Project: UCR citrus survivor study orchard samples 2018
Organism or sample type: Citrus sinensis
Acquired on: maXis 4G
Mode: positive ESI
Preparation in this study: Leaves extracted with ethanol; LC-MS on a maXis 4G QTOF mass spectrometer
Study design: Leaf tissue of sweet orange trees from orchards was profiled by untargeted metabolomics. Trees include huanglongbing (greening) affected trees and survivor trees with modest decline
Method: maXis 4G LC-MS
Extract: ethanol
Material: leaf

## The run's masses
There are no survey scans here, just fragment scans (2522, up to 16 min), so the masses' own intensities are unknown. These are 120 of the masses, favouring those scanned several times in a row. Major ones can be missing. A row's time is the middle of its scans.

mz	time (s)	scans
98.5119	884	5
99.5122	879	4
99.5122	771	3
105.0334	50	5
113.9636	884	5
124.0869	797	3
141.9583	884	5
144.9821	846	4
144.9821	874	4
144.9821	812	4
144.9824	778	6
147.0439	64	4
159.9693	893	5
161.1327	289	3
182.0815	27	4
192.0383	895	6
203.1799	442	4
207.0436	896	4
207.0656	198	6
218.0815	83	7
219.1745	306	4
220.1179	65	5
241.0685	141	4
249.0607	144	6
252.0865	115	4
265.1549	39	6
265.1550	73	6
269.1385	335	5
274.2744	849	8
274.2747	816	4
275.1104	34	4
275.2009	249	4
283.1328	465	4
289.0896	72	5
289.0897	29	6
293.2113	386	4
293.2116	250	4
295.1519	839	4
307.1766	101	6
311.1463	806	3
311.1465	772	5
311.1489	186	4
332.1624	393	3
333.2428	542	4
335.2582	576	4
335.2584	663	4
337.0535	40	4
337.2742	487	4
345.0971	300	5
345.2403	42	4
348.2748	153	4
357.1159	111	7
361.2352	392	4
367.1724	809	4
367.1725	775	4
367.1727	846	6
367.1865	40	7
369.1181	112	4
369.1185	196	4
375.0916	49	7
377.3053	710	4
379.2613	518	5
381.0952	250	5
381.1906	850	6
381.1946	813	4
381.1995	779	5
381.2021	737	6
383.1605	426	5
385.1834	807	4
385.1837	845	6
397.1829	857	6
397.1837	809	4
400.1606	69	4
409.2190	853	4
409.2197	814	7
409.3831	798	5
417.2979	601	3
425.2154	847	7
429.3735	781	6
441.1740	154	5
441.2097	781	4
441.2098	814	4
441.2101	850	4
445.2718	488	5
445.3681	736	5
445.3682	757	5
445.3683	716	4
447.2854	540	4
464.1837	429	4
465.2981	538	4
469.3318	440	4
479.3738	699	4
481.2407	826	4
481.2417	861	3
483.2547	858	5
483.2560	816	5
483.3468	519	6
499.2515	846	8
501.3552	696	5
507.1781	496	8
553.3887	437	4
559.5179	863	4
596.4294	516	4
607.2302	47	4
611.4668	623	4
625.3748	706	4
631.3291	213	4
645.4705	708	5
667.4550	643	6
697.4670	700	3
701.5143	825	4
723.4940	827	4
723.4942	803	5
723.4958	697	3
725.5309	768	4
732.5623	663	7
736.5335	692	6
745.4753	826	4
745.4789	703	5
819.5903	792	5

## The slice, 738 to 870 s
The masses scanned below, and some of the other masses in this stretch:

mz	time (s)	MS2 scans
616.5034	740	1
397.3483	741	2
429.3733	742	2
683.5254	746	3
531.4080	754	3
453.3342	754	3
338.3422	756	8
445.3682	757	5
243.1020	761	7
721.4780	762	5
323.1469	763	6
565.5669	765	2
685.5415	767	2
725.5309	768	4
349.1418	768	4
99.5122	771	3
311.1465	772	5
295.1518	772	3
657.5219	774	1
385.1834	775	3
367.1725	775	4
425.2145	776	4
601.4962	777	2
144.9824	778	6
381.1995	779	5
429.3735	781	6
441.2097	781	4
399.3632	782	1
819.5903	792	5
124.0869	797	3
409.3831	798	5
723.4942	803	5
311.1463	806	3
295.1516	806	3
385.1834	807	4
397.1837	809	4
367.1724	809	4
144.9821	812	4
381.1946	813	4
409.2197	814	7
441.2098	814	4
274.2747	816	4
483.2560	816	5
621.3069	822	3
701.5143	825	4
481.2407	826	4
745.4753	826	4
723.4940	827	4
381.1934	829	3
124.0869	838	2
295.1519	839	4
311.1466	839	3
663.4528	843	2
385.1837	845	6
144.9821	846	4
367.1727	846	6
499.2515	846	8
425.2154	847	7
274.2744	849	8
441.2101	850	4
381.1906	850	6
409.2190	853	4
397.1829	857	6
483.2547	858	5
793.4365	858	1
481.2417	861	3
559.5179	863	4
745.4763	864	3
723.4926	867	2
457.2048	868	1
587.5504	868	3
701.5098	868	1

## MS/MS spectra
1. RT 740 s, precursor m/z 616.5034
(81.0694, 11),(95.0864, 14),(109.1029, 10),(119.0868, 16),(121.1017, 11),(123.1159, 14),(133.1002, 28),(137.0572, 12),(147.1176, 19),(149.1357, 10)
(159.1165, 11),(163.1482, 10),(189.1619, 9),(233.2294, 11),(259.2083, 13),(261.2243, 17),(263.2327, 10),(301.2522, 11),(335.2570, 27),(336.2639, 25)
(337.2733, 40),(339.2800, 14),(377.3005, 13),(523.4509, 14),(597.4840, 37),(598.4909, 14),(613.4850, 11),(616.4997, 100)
Tentative composition C39H67O5+. The selected precursor is its M+1 isotope peak.

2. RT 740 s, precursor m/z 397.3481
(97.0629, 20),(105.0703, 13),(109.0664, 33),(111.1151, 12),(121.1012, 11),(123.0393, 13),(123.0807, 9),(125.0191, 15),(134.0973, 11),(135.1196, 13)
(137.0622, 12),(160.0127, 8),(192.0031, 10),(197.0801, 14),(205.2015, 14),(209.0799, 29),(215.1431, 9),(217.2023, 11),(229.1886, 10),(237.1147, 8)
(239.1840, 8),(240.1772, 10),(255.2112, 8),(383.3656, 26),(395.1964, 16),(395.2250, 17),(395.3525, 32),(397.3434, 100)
Low-mass fragments fit 123.0807 C8H11O+, 121.1012 C9H13+, 105.0703 C8H9+. No formula scored well. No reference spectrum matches.

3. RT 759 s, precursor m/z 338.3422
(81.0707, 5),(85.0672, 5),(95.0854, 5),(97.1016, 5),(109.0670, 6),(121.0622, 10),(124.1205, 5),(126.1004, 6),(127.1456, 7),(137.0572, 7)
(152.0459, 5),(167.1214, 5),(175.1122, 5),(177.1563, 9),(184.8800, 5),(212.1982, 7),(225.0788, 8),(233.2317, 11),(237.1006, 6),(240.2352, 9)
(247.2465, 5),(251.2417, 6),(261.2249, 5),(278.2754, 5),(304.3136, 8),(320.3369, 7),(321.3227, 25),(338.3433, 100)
Tentative composition C22H44NO+. A better scan would help confirm this.

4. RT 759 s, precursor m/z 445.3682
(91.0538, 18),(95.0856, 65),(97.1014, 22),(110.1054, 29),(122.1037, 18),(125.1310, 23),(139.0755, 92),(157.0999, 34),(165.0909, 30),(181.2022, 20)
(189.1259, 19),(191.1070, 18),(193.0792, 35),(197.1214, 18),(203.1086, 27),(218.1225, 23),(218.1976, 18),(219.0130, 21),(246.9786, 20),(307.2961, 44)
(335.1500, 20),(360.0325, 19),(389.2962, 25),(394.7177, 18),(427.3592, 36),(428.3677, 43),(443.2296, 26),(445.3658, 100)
The ion is C29H49O3+.

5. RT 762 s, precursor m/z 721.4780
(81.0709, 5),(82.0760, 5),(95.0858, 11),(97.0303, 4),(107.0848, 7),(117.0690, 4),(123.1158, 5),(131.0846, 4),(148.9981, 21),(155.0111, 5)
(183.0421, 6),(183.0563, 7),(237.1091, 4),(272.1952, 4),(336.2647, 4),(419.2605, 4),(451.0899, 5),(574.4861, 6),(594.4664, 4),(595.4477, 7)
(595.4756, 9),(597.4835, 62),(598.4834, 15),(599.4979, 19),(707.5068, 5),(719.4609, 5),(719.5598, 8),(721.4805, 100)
Probably PA 36:3, C39H71O8P, as [M+Na]+.
Fragment ions: 721.4805 = C39H71NaO8P+ precursor; 597.4835 = C37H66NaO4+; 237.1091 = C11H18NaO4+; 148.9981 = C2H7NaO4P+; 131.0846 = C10H11+; 117.0690 = C9H9+; 107.0848 = C8H11+; 95.0858 = C7H11+; 81.0709 = C6H9+

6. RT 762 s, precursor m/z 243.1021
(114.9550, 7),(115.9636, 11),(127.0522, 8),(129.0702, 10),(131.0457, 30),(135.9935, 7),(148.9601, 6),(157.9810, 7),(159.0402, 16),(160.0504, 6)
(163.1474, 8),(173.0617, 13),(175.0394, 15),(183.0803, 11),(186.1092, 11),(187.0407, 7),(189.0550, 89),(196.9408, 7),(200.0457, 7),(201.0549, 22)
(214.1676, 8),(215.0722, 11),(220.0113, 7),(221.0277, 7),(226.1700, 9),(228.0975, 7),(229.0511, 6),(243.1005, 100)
The ion is C15H15O3+. Likely class: Coumarins and derivatives.
Fragment ions: 243.1005 = C15H15O3+ precursor; 201.0549 = C12H9O3+ (C3H6 lost); 189.0550 = C11H9O3+ (C4H6 lost); 183.0803 = C13H11O+ (C2H4O2 lost); 175.0394 = C10H7O3+ (C5H8 lost); 129.0702 = C10H9+

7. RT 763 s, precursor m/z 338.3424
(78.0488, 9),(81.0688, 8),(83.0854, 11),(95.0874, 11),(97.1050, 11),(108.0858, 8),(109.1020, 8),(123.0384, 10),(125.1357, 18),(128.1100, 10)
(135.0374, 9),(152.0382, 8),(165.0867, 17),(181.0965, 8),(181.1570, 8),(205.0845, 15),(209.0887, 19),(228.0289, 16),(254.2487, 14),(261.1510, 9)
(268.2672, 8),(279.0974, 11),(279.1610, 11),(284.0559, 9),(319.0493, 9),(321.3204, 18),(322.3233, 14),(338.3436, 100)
Tentative composition C22H44NO+. A better scan would help confirm this.

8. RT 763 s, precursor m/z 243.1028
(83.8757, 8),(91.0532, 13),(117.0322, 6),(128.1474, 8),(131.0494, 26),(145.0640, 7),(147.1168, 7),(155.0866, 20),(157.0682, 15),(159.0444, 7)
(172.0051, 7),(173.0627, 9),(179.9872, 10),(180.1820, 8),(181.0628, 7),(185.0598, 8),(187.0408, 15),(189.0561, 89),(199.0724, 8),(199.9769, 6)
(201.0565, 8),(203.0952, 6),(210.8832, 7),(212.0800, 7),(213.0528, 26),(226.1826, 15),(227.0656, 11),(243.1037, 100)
Precursor loses C4H8 to 187.0408. No formula scored well. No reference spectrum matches.

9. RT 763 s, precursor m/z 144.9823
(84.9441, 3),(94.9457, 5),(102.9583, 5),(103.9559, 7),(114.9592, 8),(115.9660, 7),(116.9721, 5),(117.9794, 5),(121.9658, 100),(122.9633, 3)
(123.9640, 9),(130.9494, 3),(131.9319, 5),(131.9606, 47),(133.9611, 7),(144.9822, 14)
Reads as inorganic or metal-containing ion.

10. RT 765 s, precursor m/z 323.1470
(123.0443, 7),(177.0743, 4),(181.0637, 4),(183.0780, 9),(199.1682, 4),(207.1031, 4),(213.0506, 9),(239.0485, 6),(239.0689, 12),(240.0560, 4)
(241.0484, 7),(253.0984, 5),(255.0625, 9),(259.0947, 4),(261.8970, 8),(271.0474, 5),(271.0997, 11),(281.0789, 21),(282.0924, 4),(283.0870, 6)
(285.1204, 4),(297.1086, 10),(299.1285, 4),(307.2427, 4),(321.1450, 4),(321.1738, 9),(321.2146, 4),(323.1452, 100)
Low-mass fragments fit 123.0443 C7H7O2+. No formula scored well. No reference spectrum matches.

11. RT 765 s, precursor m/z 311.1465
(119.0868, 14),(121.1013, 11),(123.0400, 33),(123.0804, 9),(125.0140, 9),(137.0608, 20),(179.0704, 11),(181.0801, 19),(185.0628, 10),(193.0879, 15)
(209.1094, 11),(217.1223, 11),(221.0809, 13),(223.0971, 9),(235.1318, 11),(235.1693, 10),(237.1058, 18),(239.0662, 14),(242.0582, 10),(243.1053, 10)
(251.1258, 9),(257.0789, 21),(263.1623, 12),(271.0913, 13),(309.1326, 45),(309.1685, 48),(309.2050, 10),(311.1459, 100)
Tentative composition C14H24NaO6+. A better scan would help confirm this.

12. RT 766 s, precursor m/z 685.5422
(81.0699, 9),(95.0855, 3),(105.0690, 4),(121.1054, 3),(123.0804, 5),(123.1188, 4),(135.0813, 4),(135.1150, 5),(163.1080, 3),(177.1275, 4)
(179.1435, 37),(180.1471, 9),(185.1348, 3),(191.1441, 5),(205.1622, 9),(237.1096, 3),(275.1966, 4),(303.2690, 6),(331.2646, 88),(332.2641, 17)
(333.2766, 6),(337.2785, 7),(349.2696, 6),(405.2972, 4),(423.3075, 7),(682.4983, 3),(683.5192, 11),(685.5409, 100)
Tentative composition C43H73O6+. A better scan would help confirm this.
Fragment ions: 685.5409 = C43H73O6+ precursor; 331.2646 = C22H35O2+; 303.2690 = C21H35O+; 179.1435 = C12H19O+; 177.1275 = C12H17O+; 135.0813 = C9H11O+; 123.0804 = C8H11O+; 105.0690 = C8H9+; 81.0699 = C6H9+

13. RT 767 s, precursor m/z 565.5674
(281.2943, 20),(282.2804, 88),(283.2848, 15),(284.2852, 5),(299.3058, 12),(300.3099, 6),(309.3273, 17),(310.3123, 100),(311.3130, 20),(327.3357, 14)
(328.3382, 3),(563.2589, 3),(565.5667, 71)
The ion is C36H73N2O2+. A better scan would help confirm this.

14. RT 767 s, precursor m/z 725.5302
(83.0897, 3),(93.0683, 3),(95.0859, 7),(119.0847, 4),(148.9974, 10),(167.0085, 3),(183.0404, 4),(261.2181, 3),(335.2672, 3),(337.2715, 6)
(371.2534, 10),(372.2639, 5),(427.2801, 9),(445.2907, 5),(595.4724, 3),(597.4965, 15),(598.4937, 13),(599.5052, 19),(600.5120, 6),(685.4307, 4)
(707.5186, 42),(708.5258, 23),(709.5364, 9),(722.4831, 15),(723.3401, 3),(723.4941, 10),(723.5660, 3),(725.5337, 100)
Precursor loses H2O to 707.5186. Low-mass fragments fit 95.0859 C7H11+. No formula scored well. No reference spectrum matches.

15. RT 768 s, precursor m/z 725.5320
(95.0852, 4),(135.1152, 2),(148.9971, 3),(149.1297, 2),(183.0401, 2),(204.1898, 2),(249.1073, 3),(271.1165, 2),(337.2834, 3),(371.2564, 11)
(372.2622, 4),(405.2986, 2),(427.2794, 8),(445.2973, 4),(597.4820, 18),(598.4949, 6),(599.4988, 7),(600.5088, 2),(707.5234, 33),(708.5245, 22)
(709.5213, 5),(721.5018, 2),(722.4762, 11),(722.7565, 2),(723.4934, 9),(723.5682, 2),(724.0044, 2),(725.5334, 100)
Precursor loses H2O to 707.5234. Low-mass fragments fit 95.0852 C7H11+. No formula scored well. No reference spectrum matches.

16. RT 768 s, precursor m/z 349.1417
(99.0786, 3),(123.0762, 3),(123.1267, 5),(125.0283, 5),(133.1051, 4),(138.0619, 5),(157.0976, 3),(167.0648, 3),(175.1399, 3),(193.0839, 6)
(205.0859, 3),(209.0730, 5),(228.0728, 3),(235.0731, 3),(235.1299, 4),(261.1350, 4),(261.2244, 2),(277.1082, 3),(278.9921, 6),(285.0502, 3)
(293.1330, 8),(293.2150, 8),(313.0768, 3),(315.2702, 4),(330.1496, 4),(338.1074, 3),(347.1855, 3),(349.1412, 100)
Tentative composition C20H22NaO4+. A better scan would help confirm this.

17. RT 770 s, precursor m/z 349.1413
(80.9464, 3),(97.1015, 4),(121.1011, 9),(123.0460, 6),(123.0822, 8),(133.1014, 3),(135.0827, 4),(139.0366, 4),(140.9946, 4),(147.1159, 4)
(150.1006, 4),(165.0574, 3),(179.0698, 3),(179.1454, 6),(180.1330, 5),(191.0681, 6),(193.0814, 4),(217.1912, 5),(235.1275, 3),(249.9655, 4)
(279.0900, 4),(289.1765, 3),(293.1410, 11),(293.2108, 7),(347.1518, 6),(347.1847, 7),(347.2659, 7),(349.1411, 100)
Tentative composition C20H22NaO4+. A better scan would help confirm this.

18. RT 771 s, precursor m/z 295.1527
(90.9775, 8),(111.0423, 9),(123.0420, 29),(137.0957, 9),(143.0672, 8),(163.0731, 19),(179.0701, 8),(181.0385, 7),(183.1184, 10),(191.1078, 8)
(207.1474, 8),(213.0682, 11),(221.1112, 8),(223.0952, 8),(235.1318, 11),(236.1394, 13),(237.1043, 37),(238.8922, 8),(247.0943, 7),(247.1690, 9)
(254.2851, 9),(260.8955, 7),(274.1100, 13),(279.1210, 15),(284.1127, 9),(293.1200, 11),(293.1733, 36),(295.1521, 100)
Tentative composition C14H24NaO5+. A better scan would help confirm this.

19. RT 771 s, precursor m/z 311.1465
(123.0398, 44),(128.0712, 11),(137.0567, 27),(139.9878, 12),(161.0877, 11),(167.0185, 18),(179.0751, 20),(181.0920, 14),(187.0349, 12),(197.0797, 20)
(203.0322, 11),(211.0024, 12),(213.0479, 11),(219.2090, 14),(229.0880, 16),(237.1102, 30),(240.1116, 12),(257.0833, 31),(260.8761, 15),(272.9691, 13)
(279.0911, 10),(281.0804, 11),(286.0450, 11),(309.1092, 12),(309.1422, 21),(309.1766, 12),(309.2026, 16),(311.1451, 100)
Tentative composition C14H24NaO6+. A better scan would help confirm this. Much of the strong signal is not assigned to this ion.

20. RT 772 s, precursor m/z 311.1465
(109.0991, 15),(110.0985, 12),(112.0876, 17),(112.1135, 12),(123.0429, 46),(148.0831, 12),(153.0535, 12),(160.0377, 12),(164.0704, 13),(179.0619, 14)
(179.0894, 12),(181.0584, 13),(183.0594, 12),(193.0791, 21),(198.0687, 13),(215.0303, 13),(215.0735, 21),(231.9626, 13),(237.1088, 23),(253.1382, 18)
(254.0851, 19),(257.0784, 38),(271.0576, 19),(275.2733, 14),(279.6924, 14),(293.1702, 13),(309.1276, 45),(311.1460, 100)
Tentative composition C14H24NaO6+. A better scan would help confirm this. Much of the strong signal is not assigned to this ion.

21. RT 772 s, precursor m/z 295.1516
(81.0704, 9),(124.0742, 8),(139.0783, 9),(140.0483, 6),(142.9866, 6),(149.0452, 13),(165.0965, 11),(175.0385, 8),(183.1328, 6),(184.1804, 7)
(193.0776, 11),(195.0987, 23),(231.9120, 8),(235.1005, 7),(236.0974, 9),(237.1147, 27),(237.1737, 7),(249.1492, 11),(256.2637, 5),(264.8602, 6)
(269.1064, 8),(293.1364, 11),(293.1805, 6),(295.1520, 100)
Tentative composition C14H24NaO5+. A better scan would help confirm this.

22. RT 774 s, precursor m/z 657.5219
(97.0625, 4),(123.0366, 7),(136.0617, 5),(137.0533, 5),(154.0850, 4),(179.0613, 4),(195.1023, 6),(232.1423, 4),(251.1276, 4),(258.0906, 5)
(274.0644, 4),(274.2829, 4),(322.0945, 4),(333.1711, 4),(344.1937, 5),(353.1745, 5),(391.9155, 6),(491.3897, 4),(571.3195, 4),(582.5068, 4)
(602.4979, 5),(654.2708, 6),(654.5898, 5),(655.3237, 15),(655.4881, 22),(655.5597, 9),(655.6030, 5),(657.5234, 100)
Low-mass fragments fit 136.0617 C5H6N5+. No formula scored well. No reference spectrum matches.

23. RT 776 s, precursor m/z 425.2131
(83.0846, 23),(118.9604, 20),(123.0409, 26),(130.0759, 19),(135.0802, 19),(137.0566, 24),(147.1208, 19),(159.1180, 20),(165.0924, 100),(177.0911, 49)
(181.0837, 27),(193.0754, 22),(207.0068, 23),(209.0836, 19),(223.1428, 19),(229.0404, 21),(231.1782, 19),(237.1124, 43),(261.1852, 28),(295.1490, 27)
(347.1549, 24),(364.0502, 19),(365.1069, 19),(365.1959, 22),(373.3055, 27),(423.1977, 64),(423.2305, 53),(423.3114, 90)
Low-mass fragments fit 135.0802 C9H11O+. No formula scored well. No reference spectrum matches.

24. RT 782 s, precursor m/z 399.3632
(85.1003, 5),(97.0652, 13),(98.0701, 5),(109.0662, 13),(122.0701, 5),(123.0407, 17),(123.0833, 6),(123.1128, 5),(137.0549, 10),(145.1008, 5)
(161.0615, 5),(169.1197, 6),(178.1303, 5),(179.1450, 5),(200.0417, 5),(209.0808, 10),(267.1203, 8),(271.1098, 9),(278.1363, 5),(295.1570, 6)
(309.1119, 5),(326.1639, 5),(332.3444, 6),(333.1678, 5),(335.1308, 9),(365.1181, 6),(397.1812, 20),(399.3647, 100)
Low-mass fragments fit 145.1008 C11H13+, 97.0652 C6H9O+. No formula scored well. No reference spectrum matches.

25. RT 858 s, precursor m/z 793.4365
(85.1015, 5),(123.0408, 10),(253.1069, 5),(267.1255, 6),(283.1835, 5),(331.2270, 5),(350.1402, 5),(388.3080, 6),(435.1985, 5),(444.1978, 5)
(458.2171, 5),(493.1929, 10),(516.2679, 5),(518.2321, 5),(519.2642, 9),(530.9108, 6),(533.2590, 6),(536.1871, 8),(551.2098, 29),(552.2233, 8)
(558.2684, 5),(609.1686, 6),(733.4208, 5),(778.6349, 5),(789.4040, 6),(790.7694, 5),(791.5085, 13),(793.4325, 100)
Low-mass fragments fit 85.1015 C6H13+. No formula scored well. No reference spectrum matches.

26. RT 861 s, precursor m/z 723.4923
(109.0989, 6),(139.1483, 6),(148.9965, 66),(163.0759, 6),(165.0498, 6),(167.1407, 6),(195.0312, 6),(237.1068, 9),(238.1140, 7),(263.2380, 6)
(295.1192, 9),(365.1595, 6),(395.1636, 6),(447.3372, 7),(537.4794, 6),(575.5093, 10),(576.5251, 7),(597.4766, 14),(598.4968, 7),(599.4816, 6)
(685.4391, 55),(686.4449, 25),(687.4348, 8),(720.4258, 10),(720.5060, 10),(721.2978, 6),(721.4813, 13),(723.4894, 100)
Tentative composition C39H73NaO8P+. A better scan would help confirm this.

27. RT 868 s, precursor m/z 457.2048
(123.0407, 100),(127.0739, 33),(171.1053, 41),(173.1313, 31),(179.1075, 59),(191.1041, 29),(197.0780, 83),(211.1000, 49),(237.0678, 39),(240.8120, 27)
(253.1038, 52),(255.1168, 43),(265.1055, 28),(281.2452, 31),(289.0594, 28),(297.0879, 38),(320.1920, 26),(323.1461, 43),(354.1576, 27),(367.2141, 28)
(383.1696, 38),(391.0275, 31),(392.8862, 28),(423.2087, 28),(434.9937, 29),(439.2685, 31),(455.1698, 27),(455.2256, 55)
Tentative composition C20H34NaO10+. This spectrum alone may not be enough to confirm it.

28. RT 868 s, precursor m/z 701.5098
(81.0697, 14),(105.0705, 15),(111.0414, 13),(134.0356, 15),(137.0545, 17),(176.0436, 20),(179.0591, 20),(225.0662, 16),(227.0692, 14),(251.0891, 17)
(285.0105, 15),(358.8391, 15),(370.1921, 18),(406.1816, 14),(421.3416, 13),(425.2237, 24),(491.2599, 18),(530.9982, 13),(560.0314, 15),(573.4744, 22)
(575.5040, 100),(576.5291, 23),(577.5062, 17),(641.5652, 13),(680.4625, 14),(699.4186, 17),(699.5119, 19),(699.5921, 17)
Tentative composition C39H74O8P+. A better scan would help confirm this.

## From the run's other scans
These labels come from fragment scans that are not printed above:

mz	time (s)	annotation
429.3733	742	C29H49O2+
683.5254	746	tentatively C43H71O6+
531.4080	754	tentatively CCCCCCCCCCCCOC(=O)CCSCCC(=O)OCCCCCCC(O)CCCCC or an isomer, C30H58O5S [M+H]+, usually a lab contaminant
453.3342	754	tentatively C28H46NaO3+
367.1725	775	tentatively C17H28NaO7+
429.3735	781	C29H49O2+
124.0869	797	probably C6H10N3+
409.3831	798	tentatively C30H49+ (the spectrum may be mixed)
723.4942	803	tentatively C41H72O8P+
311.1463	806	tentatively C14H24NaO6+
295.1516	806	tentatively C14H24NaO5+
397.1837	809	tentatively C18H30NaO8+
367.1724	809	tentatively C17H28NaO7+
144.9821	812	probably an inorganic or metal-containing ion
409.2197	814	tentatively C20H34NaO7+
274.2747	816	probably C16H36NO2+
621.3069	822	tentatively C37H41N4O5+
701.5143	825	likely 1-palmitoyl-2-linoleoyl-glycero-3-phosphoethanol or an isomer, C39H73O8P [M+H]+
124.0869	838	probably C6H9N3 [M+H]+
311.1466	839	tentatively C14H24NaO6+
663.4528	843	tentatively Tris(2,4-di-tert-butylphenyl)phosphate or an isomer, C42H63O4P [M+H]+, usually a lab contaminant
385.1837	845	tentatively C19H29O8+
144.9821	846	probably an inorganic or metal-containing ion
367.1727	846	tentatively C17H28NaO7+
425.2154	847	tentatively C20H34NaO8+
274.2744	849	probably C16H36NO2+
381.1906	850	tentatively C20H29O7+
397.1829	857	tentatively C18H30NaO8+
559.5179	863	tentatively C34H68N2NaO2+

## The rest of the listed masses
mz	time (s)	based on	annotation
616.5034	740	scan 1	perhaps an isotope peak of C39H67O5+
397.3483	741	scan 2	unassigned
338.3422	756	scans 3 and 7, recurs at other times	tentatively C22H44NO+ (perhaps background, or a peak's tail)
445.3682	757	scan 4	probably C29H49O3+
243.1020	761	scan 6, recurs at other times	C15H15O3+ (perhaps background, or a peak's tail)
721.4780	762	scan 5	likely PA 36:3, C39H71O8P [M+Na]+
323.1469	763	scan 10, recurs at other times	unassigned (perhaps background, or a peak's tail)
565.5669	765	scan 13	probably C36H73N2O2+
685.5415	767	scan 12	tentatively C43H73O6+
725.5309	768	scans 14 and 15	unassigned
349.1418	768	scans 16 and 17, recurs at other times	tentatively C20H22NaO4+ (perhaps background, or a peak's tail)
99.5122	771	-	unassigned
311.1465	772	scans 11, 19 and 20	tentatively C14H24NaO6+
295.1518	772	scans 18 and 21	tentatively C14H24NaO5+
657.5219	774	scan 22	unassigned
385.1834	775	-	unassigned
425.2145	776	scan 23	unassigned
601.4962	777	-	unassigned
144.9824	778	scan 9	probably an inorganic or metal-containing ion
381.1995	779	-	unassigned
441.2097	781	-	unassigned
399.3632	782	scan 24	unassigned
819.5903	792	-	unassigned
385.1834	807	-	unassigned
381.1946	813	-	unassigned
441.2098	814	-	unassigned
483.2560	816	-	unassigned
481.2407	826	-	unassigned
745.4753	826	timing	probably [M+2Na-H]+ of the molecule that gives 701.5143 (C39H73O8P)
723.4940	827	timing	probably [M+Na]+ of the molecule that gives 701.5143 (C39H73O8P)
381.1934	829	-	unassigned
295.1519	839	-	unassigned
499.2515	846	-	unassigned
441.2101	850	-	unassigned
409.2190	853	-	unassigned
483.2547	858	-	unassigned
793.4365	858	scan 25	unassigned
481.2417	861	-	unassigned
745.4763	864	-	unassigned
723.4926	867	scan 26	tentatively C39H73NaO8P+
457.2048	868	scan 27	tentatively C20H34NaO10+
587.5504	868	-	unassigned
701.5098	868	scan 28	tentatively C39H74O8P+

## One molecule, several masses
- At 825 s, 3 masses probably come from one molecule, likely 1-palmitoyl-2-linoleoyl-glycero-3-phosphoethanol or an isomer (C39H73O8P): 701.5143 [M+H]+, 723.4940 [M+Na]+ and 745.4753 [M+2Na-H]+.